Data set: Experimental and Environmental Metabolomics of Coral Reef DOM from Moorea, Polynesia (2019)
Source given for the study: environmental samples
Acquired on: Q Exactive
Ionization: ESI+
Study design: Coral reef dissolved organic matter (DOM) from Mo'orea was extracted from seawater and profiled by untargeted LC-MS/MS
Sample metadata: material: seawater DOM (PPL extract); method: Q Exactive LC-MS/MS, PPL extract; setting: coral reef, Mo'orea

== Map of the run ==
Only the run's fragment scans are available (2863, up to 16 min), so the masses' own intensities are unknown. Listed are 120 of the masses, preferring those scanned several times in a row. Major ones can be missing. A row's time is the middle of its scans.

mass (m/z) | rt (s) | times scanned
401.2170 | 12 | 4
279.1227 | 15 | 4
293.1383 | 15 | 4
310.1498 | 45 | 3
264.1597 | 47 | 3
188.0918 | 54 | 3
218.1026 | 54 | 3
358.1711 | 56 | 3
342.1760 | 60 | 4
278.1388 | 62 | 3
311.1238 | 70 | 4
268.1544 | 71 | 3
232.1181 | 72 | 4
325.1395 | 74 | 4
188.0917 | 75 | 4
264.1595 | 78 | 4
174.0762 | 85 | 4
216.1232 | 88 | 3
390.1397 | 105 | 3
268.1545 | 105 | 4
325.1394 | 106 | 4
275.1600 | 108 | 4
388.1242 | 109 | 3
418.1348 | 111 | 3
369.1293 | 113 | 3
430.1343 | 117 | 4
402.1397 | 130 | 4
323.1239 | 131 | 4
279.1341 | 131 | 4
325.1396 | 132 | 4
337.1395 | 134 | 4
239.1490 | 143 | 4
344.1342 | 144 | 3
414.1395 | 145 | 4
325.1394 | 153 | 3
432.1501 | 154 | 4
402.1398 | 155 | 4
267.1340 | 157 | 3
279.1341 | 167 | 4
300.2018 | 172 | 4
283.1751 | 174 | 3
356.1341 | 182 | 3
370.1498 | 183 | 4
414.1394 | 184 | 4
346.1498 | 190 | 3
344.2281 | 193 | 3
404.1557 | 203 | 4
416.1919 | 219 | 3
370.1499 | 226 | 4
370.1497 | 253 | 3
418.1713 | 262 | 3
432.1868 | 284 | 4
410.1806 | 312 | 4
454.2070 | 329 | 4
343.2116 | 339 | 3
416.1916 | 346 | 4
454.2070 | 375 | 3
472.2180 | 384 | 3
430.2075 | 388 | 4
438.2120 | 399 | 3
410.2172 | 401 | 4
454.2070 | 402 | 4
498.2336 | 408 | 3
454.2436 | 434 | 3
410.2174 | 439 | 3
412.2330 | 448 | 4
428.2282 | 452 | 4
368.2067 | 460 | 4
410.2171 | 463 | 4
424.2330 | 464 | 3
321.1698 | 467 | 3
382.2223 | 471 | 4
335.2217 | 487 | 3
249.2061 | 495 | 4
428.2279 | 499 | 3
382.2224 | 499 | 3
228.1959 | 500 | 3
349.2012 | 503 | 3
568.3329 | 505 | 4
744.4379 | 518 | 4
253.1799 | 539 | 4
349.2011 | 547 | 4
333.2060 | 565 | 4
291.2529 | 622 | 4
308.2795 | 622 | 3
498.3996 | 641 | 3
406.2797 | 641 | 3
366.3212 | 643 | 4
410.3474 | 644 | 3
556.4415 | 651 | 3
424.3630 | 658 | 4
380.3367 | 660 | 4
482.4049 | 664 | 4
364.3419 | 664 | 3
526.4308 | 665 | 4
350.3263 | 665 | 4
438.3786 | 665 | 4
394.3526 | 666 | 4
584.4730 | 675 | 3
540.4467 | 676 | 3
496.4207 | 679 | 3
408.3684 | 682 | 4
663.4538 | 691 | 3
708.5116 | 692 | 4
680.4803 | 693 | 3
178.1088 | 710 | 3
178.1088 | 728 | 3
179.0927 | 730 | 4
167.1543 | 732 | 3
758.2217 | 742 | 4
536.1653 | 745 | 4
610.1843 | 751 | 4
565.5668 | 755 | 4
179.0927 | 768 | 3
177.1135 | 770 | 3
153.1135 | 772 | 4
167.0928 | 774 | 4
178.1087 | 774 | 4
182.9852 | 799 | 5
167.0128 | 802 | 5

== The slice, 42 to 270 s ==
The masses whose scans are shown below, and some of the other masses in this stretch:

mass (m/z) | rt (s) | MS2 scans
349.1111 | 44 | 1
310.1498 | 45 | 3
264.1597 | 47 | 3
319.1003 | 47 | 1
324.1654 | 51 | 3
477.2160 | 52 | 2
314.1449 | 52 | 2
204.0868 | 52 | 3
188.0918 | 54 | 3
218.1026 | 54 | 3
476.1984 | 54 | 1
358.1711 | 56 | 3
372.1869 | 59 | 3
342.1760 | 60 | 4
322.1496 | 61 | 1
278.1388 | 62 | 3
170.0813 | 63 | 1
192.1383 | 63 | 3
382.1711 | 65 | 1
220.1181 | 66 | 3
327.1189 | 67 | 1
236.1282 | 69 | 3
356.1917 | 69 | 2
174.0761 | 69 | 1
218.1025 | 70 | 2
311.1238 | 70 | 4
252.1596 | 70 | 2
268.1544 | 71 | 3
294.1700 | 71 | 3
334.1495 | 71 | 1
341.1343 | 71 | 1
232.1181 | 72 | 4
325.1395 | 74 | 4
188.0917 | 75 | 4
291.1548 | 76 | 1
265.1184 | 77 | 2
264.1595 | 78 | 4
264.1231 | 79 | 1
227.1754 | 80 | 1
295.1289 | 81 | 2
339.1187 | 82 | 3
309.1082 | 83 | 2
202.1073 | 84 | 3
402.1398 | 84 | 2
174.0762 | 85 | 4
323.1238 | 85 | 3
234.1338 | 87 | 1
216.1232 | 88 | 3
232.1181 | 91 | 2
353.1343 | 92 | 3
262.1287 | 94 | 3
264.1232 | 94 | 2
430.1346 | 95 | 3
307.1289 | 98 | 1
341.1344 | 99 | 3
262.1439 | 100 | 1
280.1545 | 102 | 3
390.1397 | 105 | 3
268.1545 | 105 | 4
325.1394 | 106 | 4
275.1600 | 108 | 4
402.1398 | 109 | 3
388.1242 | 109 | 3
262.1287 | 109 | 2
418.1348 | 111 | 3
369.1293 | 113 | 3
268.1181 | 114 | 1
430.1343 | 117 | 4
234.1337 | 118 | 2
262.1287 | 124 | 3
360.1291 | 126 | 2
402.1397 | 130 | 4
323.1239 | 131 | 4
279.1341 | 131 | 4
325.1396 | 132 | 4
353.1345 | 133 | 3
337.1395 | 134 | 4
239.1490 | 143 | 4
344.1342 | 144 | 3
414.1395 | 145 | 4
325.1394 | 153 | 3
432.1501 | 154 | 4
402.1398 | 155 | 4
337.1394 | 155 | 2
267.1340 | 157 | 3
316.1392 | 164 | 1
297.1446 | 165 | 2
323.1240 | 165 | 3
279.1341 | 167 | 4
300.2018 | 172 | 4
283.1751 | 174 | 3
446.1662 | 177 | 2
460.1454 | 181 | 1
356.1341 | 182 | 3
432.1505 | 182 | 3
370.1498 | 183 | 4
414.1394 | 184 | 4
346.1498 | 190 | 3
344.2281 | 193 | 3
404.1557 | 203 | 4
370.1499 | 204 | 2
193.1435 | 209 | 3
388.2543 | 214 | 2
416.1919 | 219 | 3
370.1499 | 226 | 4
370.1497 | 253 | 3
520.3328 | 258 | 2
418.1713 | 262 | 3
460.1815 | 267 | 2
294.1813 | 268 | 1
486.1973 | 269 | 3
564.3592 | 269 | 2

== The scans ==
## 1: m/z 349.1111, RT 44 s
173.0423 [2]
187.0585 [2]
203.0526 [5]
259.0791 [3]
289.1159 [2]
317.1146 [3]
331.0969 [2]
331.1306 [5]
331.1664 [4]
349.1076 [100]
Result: Neutral losses: C6H10O4 to 203.0526, C6H10O5 to 187.0585. Formula: undetermined. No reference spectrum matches.

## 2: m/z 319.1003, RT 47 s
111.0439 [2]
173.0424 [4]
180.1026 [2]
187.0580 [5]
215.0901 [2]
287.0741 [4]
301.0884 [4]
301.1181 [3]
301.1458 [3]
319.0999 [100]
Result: Likely formula C11H20O9 ([M+Na]+, ion C11H20NaO9+).
Peak assignments: 319.0999 C11H20NaO9+ (precursor) | 287.0741 C10H16NaO8+ (loss of CH4O) | 187.0580 C6H12NaO5+ (loss of C5H8O4) | 173.0424 C5H10NaO5+ (loss of C6H10O4) | 111.0439 C6H7O2+

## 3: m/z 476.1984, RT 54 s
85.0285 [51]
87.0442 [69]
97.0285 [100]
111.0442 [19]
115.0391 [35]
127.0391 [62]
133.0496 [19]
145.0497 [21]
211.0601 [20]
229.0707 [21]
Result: Small ions: 145.0497 C6H9O4+, 133.0496 C5H9O4+, 127.0391 C6H7O3+, 115.0391 C5H7O3+, 111.0442 C6H7O2+, 97.0285 C5H5O2+, 87.0442 C4H7O2+, 85.0285 C4H5O2+. Formula: undetermined. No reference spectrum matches.

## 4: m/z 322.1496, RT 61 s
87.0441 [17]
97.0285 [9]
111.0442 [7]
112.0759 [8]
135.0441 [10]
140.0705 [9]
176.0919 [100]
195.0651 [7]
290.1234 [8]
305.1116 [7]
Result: Best ion formula, uncertain: C13H24NO8+.
Peak assignments: 290.1234 C12H20NO7+ (loss of CH4O) | 195.0651 C10H11O4+ | 176.0919 C7H14NO4+ (loss of C6H10O4) | 140.0705 C7H10NO2+ (loss of C6H14O6) | 135.0441 C8H7O2+ | 112.0759 C6H10NO+ | 111.0442 C6H7O2+ | 97.0285 C5H5O2+ | 87.0441 C4H7O2+

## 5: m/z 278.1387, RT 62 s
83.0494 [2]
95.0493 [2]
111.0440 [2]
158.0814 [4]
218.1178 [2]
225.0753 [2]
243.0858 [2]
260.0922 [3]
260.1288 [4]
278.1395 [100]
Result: Composition C15H20NO4+; not identified further.
Peak assignments: 278.1395 C15H20NO4+ (precursor) | 260.1288 C15H18NO3+ (loss of H2O) | 218.1178 C13H16NO2+ (loss of C2H4O2) | 158.0814 C7H12NO3+ (loss of C8H8O) | 111.0440 C6H7O2+ (loss of C9H13NO2) | 95.0493 C6H7O+ (loss of C9H13NO3) | 83.0494 C5H7O+ (loss of C10H13NO3)

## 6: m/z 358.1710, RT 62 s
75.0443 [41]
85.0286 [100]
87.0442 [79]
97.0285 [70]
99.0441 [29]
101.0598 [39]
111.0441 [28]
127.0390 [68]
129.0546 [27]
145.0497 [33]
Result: Likely formula C13H24O10 ([M+NH4]+, ion C13H28NO10+). Class: Organooxygen compounds.
Peak assignments: 145.0497 C6H9O4+ | 129.0546 C6H9O3+ | 127.0390 C6H7O3+ | 111.0441 C6H7O2+ | 101.0598 C5H9O2+ | 99.0441 C5H7O2+ | 97.0285 C5H5O2+ | 87.0442 C4H7O2+ | 85.0286 C4H5O2+ | 75.0443 C3H7O2+

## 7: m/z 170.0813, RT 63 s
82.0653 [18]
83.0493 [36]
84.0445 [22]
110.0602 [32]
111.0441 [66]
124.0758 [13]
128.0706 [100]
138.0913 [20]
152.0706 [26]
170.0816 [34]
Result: Composition C8H12NO3+; not identified further. May be an in-source fragment.
Peak assignments: 170.0816 C8H12NO3+ (precursor) | 152.0706 C8H10NO2+ (loss of H2O) | 128.0706 C6H10NO2+ (loss of C2H2O) | 124.0758 C7H10NO+ (loss of CH2O2) | 111.0441 C6H7O2+ (loss of C2H5NO) | 110.0602 C6H8NO+ (loss of C2H4O2) | 84.0445 C4H6NO+ (loss of C4H6O2) | 83.0493 C5H7O+ (loss of C3H5NO2) | 82.0653 C5H8N+ (loss of C3H4O3)

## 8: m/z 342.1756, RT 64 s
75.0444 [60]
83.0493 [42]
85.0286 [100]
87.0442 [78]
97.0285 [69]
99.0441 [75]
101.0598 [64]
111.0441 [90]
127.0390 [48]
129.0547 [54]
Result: Likely formula C13H24O9 ([M+NH4]+, ion C13H28NO9+). Class: Organooxygen compounds.
Peak assignments: 129.0547 C6H9O3+ | 127.0390 C6H7O3+ | 111.0441 C6H7O2+ | 101.0598 C5H9O2+ | 99.0441 C5H7O2+ | 97.0285 C5H5O2+ | 87.0442 C4H7O2+ | 85.0286 C4H5O2+ | 83.0493 C5H7O+ | 75.0444 C3H7O2+

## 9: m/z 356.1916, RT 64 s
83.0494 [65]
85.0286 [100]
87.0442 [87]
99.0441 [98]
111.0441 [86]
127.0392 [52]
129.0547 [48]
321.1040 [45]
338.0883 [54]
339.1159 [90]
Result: Likely formula C14H26O9 ([M+NH4]+, ion C14H30NO9+).
Peak assignments: 129.0547 C6H9O3+ | 127.0392 C6H7O3+ | 111.0441 C6H7O2+ | 99.0441 C5H7O2+ | 87.0442 C4H7O2+ | 85.0286 C4H5O2+ | 83.0494 C5H7O+

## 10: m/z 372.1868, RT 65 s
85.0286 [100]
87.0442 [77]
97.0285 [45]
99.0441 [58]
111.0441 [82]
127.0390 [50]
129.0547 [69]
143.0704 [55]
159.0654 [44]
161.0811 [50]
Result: Likely formula C14H26O10 ([M+NH4]+, ion C14H30NO10+). Class: Organooxygen compounds.
Peak assignments: 161.0811 C7H13O4+ | 159.0654 C7H11O4+ | 143.0704 C7H11O3+ | 129.0547 C6H9O3+ | 127.0390 C6H7O3+ | 111.0441 C6H7O2+ | 99.0441 C5H7O2+ | 97.0285 C5H5O2+ | 87.0442 C4H7O2+ | 85.0286 C4H5O2+

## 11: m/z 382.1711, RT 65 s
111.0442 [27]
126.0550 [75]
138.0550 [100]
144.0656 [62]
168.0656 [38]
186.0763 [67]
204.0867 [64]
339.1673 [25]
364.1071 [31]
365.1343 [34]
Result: Likely formula C15H27NO10 ([M+H]+, ion C15H28NO10+). Class: Organooxygen compounds.
Peak assignments: 204.0867 C8H14NO5+ (loss of C7H14O5) | 186.0763 C8H12NO4+ (loss of C7H16O6) | 168.0656 C8H10NO3+ | 144.0656 C6H10NO3+ | 138.0550 C7H8NO2+ | 126.0550 C6H8NO2+ | 111.0442 C6H7O2+

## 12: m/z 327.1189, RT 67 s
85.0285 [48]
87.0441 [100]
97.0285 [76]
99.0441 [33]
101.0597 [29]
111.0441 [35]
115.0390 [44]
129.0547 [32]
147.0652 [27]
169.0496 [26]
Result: Best ion formula, uncertain: C14H19N2O7+.
Peak assignments: 169.0496 C8H9O4+ (loss of C6H10N2O3) | 147.0652 C6H11O4+ (loss of C8H8N2O3) | 129.0547 C6H9O3+ (loss of C8H10N2O4) | 115.0390 C5H7O3+ | 111.0441 C6H7O2+ | 101.0597 C5H9O2+ | 99.0441 C5H7O2+ | 97.0285 C5H5O2+ | 87.0441 C4H7O2+ | 85.0285 C4H5O2+

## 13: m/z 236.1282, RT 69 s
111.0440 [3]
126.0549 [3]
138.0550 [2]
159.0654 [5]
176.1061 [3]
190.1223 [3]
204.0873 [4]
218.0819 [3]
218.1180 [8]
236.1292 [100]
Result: Composition C13H18NO3+; not identified further.
Peak assignments: 236.1292 C13H18NO3+ (precursor) | 218.1180 C13H16NO2+ (loss of H2O) | 190.1223 C12H16NO+ (loss of CH2O2) | 176.1061 C11H14NO+ (loss of C2H4O2) | 138.0550 C7H8NO2+ (loss of C6H10O) | 126.0549 C6H8NO2+ (loss of C7H10O) | 111.0440 C6H7O2+ (loss of C7H11NO)

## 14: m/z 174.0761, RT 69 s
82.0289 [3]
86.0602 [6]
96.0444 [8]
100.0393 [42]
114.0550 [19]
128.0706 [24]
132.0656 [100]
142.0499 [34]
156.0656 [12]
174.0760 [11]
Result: Likely formula C7H11NO4 ([M+H]+, ion C7H12NO4+).
Peak assignments: 174.0760 C7H12NO4+ (precursor) | 156.0656 C7H10NO3+ (loss of H2O) | 142.0499 C6H8NO3+ (loss of CH4O) | 132.0656 C5H10NO3+ (loss of C2H2O) | 128.0706 C6H10NO2+ (loss of CH2O2) | 114.0550 C5H8NO2+ (loss of C2H4O2) | 100.0393 C4H6NO2+ (loss of C3H6O2) | 96.0444 C5H6NO+ (loss of C2H6O3) | 86.0602 C4H8NO+ (loss of C3H4O3)

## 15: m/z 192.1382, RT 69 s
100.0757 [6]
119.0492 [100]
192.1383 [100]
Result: Composition C12H18NO+; not identified further. Class: Benzene and substituted derivatives.
Peak assignments: 192.1383 C12H18NO+ (precursor) | 119.0492 C8H7O+ (loss of C4H11N) | 100.0757 C5H10NO+ (loss of C7H8)

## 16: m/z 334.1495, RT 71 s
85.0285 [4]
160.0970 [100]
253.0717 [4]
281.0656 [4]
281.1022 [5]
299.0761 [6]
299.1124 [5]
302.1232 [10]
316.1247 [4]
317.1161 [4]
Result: Best ion formula, uncertain: C14H24NO8+.
Peak assignments: 302.1232 C13H20NO7+ (loss of CH4O) | 299.1124 C14H19O7+ (loss of H2O + NH3) | 281.1022 C14H17O6+ (loss of 2 H2O + NH3) | 253.0717 C12H13O6+ | 160.0970 C7H14NO3+ (loss of C7H10O5)

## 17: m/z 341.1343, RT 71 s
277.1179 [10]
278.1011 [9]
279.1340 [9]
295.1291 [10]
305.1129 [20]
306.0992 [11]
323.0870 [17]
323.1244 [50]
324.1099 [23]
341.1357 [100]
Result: Composition C15H21N2O7+; not identified further.
Peak assignments: 341.1357 C15H21N2O7+ (precursor) | 323.1244 C15H19N2O6+ (loss of H2O) | 305.1129 C15H17N2O5+ (loss of 2 H2O) | 295.1291 C14H19N2O5+ (loss of CH2O2) | 279.1340 C14H19N2O4+ (loss of CH2O3) | 277.1179 C14H17N2O4+ (loss of CH2O2 + H2O)

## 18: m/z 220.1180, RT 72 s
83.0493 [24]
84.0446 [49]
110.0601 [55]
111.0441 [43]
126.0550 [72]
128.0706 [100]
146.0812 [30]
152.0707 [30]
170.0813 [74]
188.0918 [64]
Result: Likely formula C9H17NO5 ([M+H]+, ion C9H18NO5+). Class: Organooxygen compounds.
Peak assignments: 188.0918 C8H14NO4+ (loss of CH4O) | 170.0813 C8H12NO3+ | 152.0707 C8H10NO2+ | 146.0812 C6H12NO3+ (loss of C3H6O2) | 128.0706 C6H10NO2+ (loss of C3H8O3) | 126.0550 C6H8NO2+ | 111.0441 C6H7O2+ | 110.0601 C6H8NO+ | 84.0446 C4H6NO+ (loss of C5H12O4) | 83.0493 C5H7O+ (loss of C4H11NO4)

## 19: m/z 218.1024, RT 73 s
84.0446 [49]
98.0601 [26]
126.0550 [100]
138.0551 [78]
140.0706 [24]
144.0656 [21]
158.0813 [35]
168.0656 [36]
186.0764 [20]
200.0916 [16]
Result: Composition C9H16NO5+; not identified further.
Peak assignments: 200.0916 C9H14NO4+ (loss of H2O) | 186.0764 C8H12NO4+ (loss of CH4O) | 168.0656 C8H10NO3+ | 158.0813 C7H12NO3+ (loss of C2H4O2) | 144.0656 C6H10NO3+ (loss of C3H6O2) | 140.0706 C7H10NO2+ (loss of C2H6O3) | 138.0551 C7H8NO2+ | 126.0550 C6H8NO2+ (loss of C3H8O3) | 98.0601 C5H8NO+ (loss of C4H8O4) | 84.0446 C4H6NO+ (loss of C5H10O4)

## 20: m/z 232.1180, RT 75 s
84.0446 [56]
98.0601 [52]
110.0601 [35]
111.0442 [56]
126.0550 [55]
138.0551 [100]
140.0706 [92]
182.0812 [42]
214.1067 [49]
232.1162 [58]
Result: Composition C10H18NO5+; not identified further.
Peak assignments: 232.1162 C10H18NO5+ (precursor) | 214.1067 C10H16NO4+ (loss of H2O) | 182.0812 C9H12NO3+ | 140.0706 C7H10NO2+ (loss of C3H8O3) | 138.0551 C7H8NO2+ | 126.0550 C6H8NO2+ (loss of C4H10O3) | 111.0442 C6H7O2+ (loss of C4H11NO3) | 110.0601 C6H8NO+ (loss of C4H10O4) | 98.0601 C5H8NO+ (loss of C5H10O4) | 84.0446 C4H6NO+ (loss of C6H12O4)

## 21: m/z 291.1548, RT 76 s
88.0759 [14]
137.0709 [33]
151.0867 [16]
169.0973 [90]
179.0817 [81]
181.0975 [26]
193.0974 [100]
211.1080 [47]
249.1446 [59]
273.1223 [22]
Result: Likely formula C12H22N2O6 ([M+H]+, ion C12H23N2O6+).
Peak assignments: 249.1446 C10H21N2O5+ (loss of C2H2O) | 211.1080 C10H15N2O3+ | 193.0974 C10H13N2O2+ | 181.0975 C9H13N2O2+ | 179.0817 C9H11N2O2+ | 169.0973 C8H13N2O2+ (loss of C4H10O4) | 151.0867 C8H11N2O+ | 137.0709 C7H9N2O+ | 88.0759 C4H10NO+

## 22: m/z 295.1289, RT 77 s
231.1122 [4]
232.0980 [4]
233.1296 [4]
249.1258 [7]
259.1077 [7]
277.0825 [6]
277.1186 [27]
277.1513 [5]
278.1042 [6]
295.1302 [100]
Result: Composition C14H19N2O5+; not identified further.
Peak assignments: 295.1302 C14H19N2O5+ (precursor) | 277.1186 C14H17N2O4+ (loss of H2O) | 259.1077 C14H15N2O3+ (loss of 2 H2O) | 231.1122 C13H15N2O2+ (loss of CH2O2 + H2O)

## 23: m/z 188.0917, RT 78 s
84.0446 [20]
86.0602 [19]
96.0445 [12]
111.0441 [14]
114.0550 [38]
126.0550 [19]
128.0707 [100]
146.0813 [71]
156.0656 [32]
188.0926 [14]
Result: Composition C8H14NO4+; not identified further. Class: Organooxygen compounds.
Peak assignments: 188.0926 C8H14NO4+ (precursor) | 156.0656 C7H10NO3+ (loss of CH4O) | 146.0813 C6H12NO3+ (loss of C2H2O) | 128.0707 C6H10NO2+ (loss of C2H4O2) | 126.0550 C6H8NO2+ (loss of C2H6O2) | 114.0550 C5H8NO2+ (loss of C3H6O2) | 111.0441 C6H7O2+ (loss of C2H7NO2) | 96.0445 C5H6NO+ (loss of C3H8O3) | 86.0602 C4H8NO+ (loss of C4H6O3) | 84.0446 C4H6NO+ (loss of C4H8O3)

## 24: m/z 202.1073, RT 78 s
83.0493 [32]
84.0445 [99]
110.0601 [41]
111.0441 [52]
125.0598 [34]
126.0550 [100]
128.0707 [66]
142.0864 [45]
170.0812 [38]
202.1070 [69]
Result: Composition C9H16NO4+; not identified further.
Peak assignments: 202.1070 C9H16NO4+ (precursor) | 170.0812 C8H12NO3+ (loss of CH4O) | 142.0864 C7H12NO2+ (loss of C2H4O2) | 128.0707 C6H10NO2+ (loss of C3H6O2) | 126.0550 C6H8NO2+ (loss of C3H8O2) | 125.0598 C7H9O2+ (loss of C2H7NO2) | 111.0441 C6H7O2+ (loss of C3H9NO2) | 110.0601 C6H8NO+ (loss of C3H8O3) | 84.0445 C4H6NO+ (loss of C5H10O3) | 83.0493 C5H7O+ (loss of C4H9NO3)

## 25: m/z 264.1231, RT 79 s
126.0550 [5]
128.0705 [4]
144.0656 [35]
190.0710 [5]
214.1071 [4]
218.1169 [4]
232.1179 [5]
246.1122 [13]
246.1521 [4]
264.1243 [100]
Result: Composition C14H18NO4+; not identified further.
Peak assignments: 264.1243 C14H18NO4+ (precursor) | 246.1122 C14H16NO3+ (loss of H2O) | 218.1169 C13H16NO2+ (loss of CH2O2) | 214.1071 C10H16NO4+ (loss of C4H2) | 144.0656 C6H10NO3+ (loss of C8H8O) | 128.0705 C6H10NO2+ (loss of C8H8O2) | 126.0550 C6H8NO2+ (loss of C8H10O2)

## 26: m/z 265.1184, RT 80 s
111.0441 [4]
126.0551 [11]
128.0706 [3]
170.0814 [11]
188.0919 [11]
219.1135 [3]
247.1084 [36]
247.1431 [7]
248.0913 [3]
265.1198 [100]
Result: Composition C13H17N2O4+; not identified further.
Peak assignments: 265.1198 C13H17N2O4+ (precursor) | 248.0913 C13H14NO4+ (loss of NH3) | 247.1084 C13H15N2O3+ (loss of H2O) | 219.1135 C12H15N2O2+ (loss of CH2O2) | 188.0919 C8H14NO4+ (loss of C5H3N) | 170.0814 C8H12NO3+ (loss of C5H5NO) | 128.0706 C6H10NO2+ (loss of C7H7NO2) | 126.0551 C6H8NO2+ (loss of C7H9NO2) | 111.0441 C6H7O2+ (loss of C7H10N2O2)

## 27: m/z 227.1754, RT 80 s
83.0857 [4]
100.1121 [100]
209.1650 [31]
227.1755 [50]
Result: Composition C12H23N2O2+; not identified further.
Peak assignments: 227.1755 C12H23N2O2+ (precursor) | 209.1650 C12H21N2O+ (loss of H2O) | 100.1121 C6H14N+ (loss of C6H9NO2) | 83.0857 C6H11+ (loss of C6H12N2O2)

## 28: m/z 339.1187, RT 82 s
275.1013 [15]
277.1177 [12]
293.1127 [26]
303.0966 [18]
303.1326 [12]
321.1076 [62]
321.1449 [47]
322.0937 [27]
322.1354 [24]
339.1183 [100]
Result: Composition C15H19N2O7+; not identified further.
Peak assignments: 339.1183 C15H19N2O7+ (precursor) | 321.1076 C15H17N2O6+ (loss of H2O) | 293.1127 C14H17N2O5+ (loss of CH2O2) | 277.1177 C14H17N2O4+ (loss of CH2O3)

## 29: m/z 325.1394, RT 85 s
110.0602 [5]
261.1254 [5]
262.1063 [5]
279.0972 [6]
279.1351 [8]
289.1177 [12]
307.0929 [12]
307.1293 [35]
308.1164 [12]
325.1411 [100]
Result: Composition C15H21N2O6+; not identified further.
Peak assignments: 325.1411 C15H21N2O6+ (precursor) | 307.1293 C15H19N2O5+ (loss of H2O) | 289.1177 C15H17N2O4+ (loss of 2 H2O) | 279.1351 C14H19N2O4+ (loss of CH2O2) | 279.0972 C13H15N2O5+ (loss of C2H6O) | 110.0602 C6H8NO+

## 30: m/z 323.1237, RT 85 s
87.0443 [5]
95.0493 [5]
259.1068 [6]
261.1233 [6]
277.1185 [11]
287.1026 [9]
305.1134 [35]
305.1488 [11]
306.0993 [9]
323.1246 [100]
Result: Composition C15H19N2O6+; not identified further.
Peak assignments: 323.1246 C15H19N2O6+ (precursor) | 305.1134 C15H17N2O5+ (loss of H2O) | 287.1026 C15H15N2O4+ (loss of 2 H2O) | 277.1185 C14H17N2O4+ (loss of CH2O2) | 261.1233 C14H17N2O3+ (loss of CH2O3) | 95.0493 C6H7O+ | 87.0443 C4H7O2+

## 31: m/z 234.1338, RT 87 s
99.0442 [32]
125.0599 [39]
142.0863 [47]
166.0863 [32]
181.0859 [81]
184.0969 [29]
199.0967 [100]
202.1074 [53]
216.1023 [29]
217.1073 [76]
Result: Composition C10H20NO5+; not identified further.
Peak assignments: 217.1073 C10H17O5+ (loss of NH3) | 202.1074 C9H16NO4+ (loss of CH4O) | 199.0967 C10H15O4+ (loss of H2O + NH3) | 184.0969 C9H14NO3+ | 181.0859 C10H13O3+ (loss of 2 H2O + NH3) | 166.0863 C9H12NO2+ | 142.0863 C7H12NO2+ (loss of C3H8O3) | 125.0599 C7H9O2+ | 99.0442 C5H7O2+ (loss of C5H13NO3)

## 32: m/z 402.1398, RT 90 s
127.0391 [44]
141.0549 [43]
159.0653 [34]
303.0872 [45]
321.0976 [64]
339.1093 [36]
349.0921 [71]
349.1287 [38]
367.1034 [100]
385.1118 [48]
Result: Likely formula C17H20O10 ([M+NH4]+, ion C17H24NO10+).
Peak assignments: 367.1034 C17H19O9+ (loss of H2O + NH3) | 349.0921 C17H17O8+ (loss of 2 H2O + NH3) | 321.0976 C16H17O7+ | 303.0872 C16H15O6+ | 159.0653 C7H11O4+ | 141.0549 C7H9O3+ | 127.0391 C6H7O3+

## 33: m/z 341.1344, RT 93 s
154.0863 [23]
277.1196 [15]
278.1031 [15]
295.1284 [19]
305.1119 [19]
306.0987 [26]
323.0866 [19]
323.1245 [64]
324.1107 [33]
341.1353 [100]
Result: Composition C15H21N2O7+; not identified further.
Peak assignments: 341.1353 C15H21N2O7+ (precursor) | 323.1245 C15H19N2O6+ (loss of H2O) | 295.1284 C14H19N2O5+ (loss of CH2O2) | 278.1031 C14H16NO5+ (loss of CH5NO2) | 154.0863 C8H12NO2+ (loss of C7H9NO5)

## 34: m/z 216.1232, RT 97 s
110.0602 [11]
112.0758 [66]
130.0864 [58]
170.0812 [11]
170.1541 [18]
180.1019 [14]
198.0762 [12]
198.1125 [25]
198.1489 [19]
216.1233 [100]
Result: Likely formula C10H17NO4 ([M+H]+, ion C10H18NO4+).
Peak assignments: 216.1233 C10H18NO4+ (precursor) | 198.1125 C10H16NO3+ (loss of H2O) | 180.1019 C10H14NO2+ (loss of 2 H2O) | 170.0812 C8H12NO3+ (loss of C2H6O) | 130.0864 C6H12NO2+ (loss of C4H6O2) | 112.0758 C6H10NO+ (loss of C4H8O3) | 110.0602 C6H8NO+ (loss of C4H10O3)

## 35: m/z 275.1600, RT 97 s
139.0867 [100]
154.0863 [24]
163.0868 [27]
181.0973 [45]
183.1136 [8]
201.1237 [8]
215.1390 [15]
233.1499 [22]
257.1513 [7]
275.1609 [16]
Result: Composition C12H23N2O5+; not identified further.
Peak assignments: 275.1609 C12H23N2O5+ (precursor) | 233.1499 C10H21N2O4+ (loss of C2H2O) | 215.1390 C10H19N2O3+ (loss of C2H4O2) | 201.1237 C9H17N2O3+ (loss of C3H6O2) | 183.1136 C9H15N2O2+ (loss of C3H8O3) | 181.0973 C9H13N2O2+ | 163.0868 C9H11N2O+ | 154.0863 C8H12NO2+ (loss of C4H11NO3) | 139.0867 C7H11N2O+ (loss of C5H12O4)

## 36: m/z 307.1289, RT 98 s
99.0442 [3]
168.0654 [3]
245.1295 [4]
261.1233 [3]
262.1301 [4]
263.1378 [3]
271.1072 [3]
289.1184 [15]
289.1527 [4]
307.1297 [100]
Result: Composition C15H19N2O5+; not identified further.
Peak assignments: 307.1297 C15H19N2O5+ (precursor) | 289.1184 C15H17N2O4+ (loss of H2O) | 271.1072 C15H15N2O3+ (loss of 2 H2O) | 261.1233 C14H17N2O3+ (loss of CH2O2) | 245.1295 C14H17N2O2+ (loss of CH2O3) | 168.0654 C8H10NO3+ (loss of C7H9NO2) | 99.0442 C5H7O2+

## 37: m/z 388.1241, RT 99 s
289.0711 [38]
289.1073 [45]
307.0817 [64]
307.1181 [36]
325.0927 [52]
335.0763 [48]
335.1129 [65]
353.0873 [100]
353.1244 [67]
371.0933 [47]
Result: Likely formula C16H18O10 ([M+NH4]+, ion C16H22NO10+).
Peak assignments: 353.0873 C16H17O9+ (loss of H2O + NH3) | 335.0763 C16H15O8+ (loss of 2 H2O + NH3) | 325.0927 C15H17O8+ (loss of CH5NO2) | 307.0817 C15H15O7+ | 289.0711 C15H13O6+

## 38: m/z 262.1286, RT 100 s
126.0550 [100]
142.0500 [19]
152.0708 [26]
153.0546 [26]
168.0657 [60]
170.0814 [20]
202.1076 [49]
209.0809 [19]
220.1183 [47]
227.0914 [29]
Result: Composition C11H20NO6+; not identified further.
Peak assignments: 227.0914 C11H15O5+ (loss of H2O + NH3) | 220.1183 C9H18NO5+ (loss of C2H2O) | 209.0809 C11H13O4+ (loss of 2 H2O + NH3) | 202.1076 C9H16NO4+ (loss of C2H4O2) | 170.0814 C8H12NO3+ (loss of C3H8O3) | 168.0657 C8H10NO3+ | 153.0546 C8H9O3+ | 152.0708 C8H10NO2+ | 142.0500 C6H8NO3+ (loss of C5H12O3) | 126.0550 C6H8NO2+ (loss of C5H12O4)

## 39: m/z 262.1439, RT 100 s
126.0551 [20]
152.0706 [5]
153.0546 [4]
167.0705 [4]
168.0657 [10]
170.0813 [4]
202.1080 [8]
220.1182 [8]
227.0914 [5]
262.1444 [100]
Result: Composition C15H20NO3+; not identified further.
Peak assignments: 262.1444 C15H20NO3+ (precursor) | 170.0813 C8H12NO3+ (loss of C7H8) | 168.0657 C8H10NO3+ (loss of C7H10) | 167.0705 C9H11O3+ (loss of C6H9N) | 153.0546 C8H9O3+ (loss of C7H11N) | 152.0706 C8H10NO2+ (loss of C7H10O) | 126.0551 C6H8NO2+ (loss of C9H12O)

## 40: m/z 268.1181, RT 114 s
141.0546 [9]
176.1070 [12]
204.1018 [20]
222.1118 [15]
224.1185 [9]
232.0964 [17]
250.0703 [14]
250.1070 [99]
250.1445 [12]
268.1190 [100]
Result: Likely formula C13H17NO5 ([M+H]+, ion C13H18NO5+).
Peak assignments: 268.1190 C13H18NO5+ (precursor) | 250.1070 C13H16NO4+ (loss of H2O) | 232.0964 C13H14NO3+ (loss of 2 H2O) | 222.1118 C12H16NO3+ (loss of CH2O2) | 204.1018 C12H14NO2+ (loss of CH2O2 + H2O) | 176.1070 C11H14NO+ (loss of C2H4O4) | 141.0546 C7H9O3+ (loss of C6H9NO2)

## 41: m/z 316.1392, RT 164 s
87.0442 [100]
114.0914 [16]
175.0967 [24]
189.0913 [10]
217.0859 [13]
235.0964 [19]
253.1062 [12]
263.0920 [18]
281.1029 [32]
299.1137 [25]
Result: Composition C14H22NO7+; not identified further.
Peak assignments: 299.1137 C14H19O7+ (loss of NH3) | 281.1029 C14H17O6+ (loss of H2O + NH3) | 263.0920 C14H15O5+ (loss of 2 H2O + NH3) | 235.0964 C13H15O4+ | 217.0859 C13H13O3+ | 189.0913 C12H13O2+ | 175.0967 C8H15O4+ (loss of C6H7NO3) | 87.0442 C4H7O2+

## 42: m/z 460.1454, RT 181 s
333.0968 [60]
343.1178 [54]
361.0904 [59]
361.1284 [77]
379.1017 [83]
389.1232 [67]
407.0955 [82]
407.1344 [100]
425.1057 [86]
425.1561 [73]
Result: Formula: undetermined. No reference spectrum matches.

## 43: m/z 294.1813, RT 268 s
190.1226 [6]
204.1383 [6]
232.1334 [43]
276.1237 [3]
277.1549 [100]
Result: Composition C15H24N3O3+; not identified further.
Peak assignments: 277.1549 C15H21N2O3+ (loss of NH3) | 232.1334 C14H18NO2+ (loss of CH6N2O) | 204.1383 C13H18NO+ (loss of C2H6N2O2) | 190.1226 C12H16NO+ (loss of C3H8N2O2)

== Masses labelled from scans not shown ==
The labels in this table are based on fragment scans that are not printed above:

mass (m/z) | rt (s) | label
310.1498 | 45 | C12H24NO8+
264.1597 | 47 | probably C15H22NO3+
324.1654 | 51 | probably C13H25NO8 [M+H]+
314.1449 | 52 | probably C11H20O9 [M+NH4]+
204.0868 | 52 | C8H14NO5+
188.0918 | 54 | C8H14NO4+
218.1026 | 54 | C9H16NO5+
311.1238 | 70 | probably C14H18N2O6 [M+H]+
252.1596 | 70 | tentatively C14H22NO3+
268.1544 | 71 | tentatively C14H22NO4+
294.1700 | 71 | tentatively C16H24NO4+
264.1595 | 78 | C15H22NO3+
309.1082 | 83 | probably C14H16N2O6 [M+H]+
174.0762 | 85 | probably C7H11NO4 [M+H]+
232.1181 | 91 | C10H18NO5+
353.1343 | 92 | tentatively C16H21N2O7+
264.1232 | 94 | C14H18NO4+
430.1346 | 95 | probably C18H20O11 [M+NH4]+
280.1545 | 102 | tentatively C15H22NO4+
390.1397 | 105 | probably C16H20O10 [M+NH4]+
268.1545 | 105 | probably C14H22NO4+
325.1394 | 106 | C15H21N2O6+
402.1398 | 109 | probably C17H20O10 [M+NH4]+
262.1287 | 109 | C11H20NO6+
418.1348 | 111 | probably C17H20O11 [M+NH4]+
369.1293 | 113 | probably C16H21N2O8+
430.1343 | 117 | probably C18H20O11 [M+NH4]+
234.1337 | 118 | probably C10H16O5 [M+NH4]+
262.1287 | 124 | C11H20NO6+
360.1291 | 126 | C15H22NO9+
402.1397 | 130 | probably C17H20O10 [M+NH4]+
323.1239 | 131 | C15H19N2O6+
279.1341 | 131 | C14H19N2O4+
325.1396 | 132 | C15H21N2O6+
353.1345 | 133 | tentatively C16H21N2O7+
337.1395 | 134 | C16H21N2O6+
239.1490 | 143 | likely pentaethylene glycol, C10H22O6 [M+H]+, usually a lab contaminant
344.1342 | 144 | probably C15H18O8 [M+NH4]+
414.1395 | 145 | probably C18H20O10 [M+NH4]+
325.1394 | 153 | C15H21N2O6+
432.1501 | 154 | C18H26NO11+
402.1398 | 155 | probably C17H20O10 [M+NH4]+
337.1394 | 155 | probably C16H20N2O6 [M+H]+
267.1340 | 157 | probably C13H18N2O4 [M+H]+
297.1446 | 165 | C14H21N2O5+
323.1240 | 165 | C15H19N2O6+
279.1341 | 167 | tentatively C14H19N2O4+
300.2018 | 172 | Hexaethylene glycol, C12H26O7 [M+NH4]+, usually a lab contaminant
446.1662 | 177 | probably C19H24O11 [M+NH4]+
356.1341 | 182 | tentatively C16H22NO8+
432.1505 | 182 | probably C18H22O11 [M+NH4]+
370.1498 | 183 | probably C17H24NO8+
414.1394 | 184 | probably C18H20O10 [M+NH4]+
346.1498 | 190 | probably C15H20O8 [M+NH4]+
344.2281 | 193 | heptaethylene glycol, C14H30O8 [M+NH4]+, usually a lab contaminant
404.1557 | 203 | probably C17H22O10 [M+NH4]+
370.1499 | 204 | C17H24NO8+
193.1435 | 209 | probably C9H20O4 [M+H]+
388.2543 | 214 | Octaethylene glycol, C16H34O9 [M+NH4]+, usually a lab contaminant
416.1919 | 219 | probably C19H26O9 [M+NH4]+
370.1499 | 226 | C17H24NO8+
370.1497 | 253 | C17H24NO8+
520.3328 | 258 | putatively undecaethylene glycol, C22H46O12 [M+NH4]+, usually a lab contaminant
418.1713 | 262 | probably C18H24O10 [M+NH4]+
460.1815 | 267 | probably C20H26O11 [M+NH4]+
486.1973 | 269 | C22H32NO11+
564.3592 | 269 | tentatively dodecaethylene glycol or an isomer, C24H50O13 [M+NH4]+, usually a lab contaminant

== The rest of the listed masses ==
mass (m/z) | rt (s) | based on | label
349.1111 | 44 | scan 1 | not assigned
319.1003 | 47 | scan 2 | probably C11H20O9 [M+Na]+
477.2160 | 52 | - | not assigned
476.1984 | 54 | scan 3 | not assigned
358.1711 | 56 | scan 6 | probably C13H24O10 [M+NH4]+
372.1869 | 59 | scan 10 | probably C14H26O10 [M+NH4]+
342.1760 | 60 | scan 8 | probably C13H24O9 [M+NH4]+
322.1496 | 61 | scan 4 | tentatively C13H24NO8+
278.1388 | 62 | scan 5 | C15H20NO4+
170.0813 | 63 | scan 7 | C8H12NO3+
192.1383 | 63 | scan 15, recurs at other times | C12H18NO+ (perhaps background, or a peak's tail)
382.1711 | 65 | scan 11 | probably C15H27NO10 [M+H]+
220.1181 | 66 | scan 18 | probably C9H17NO5 [M+H]+
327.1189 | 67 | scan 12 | tentatively C14H19N2O7+
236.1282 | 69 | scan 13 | C13H18NO3+
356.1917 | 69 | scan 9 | probably C14H26O9 [M+NH4]+
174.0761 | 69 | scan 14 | probably C7H11NO4 [M+H]+
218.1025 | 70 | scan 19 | C9H16NO5+
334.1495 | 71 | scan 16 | tentatively C14H24NO8+
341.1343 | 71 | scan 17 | C15H21N2O7+
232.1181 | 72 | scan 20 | C10H18NO5+
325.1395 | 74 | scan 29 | C15H21N2O6+
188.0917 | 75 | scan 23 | C8H14NO4+
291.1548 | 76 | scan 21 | probably C12H22N2O6 [M+H]+
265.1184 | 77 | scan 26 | C13H17N2O4+
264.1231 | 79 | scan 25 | C14H18NO4+
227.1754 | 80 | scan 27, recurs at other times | C12H23N2O2+ (perhaps background, or a peak's tail)
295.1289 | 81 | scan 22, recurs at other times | C14H19N2O5+ (perhaps background, or a peak's tail)
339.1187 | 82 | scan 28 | C15H19N2O7+
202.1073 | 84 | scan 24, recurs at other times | C9H16NO4+ (perhaps background, or a peak's tail)
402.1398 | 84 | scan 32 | probably C17H20O10 [M+NH4]+
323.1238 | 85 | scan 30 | C15H19N2O6+
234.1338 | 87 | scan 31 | C10H20NO5+
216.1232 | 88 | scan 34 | probably C10H17NO4 [M+H]+
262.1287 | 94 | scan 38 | C11H20NO6+
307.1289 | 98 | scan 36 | C15H19N2O5+
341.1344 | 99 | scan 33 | C15H21N2O7+
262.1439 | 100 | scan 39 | C15H20NO3+
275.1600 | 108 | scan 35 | C12H23N2O5+
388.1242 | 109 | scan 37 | probably C16H18O10 [M+NH4]+
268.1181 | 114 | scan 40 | probably C13H17NO5 [M+H]+
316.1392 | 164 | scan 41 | C14H22NO7+
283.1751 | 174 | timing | probably [M+H]+ of the molecule that gives 300.2018 (Hexaethylene glycol), usually a lab contaminant
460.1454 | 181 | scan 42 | not assigned
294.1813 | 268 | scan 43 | C15H24N3O3+

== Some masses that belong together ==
- At 172 s, 2 masses probably come from one molecule, Hexaethylene glycol (C12H26O7), usually a lab contaminant: 300.2018 [M+NH4]+ and 283.1751 [M+H]+.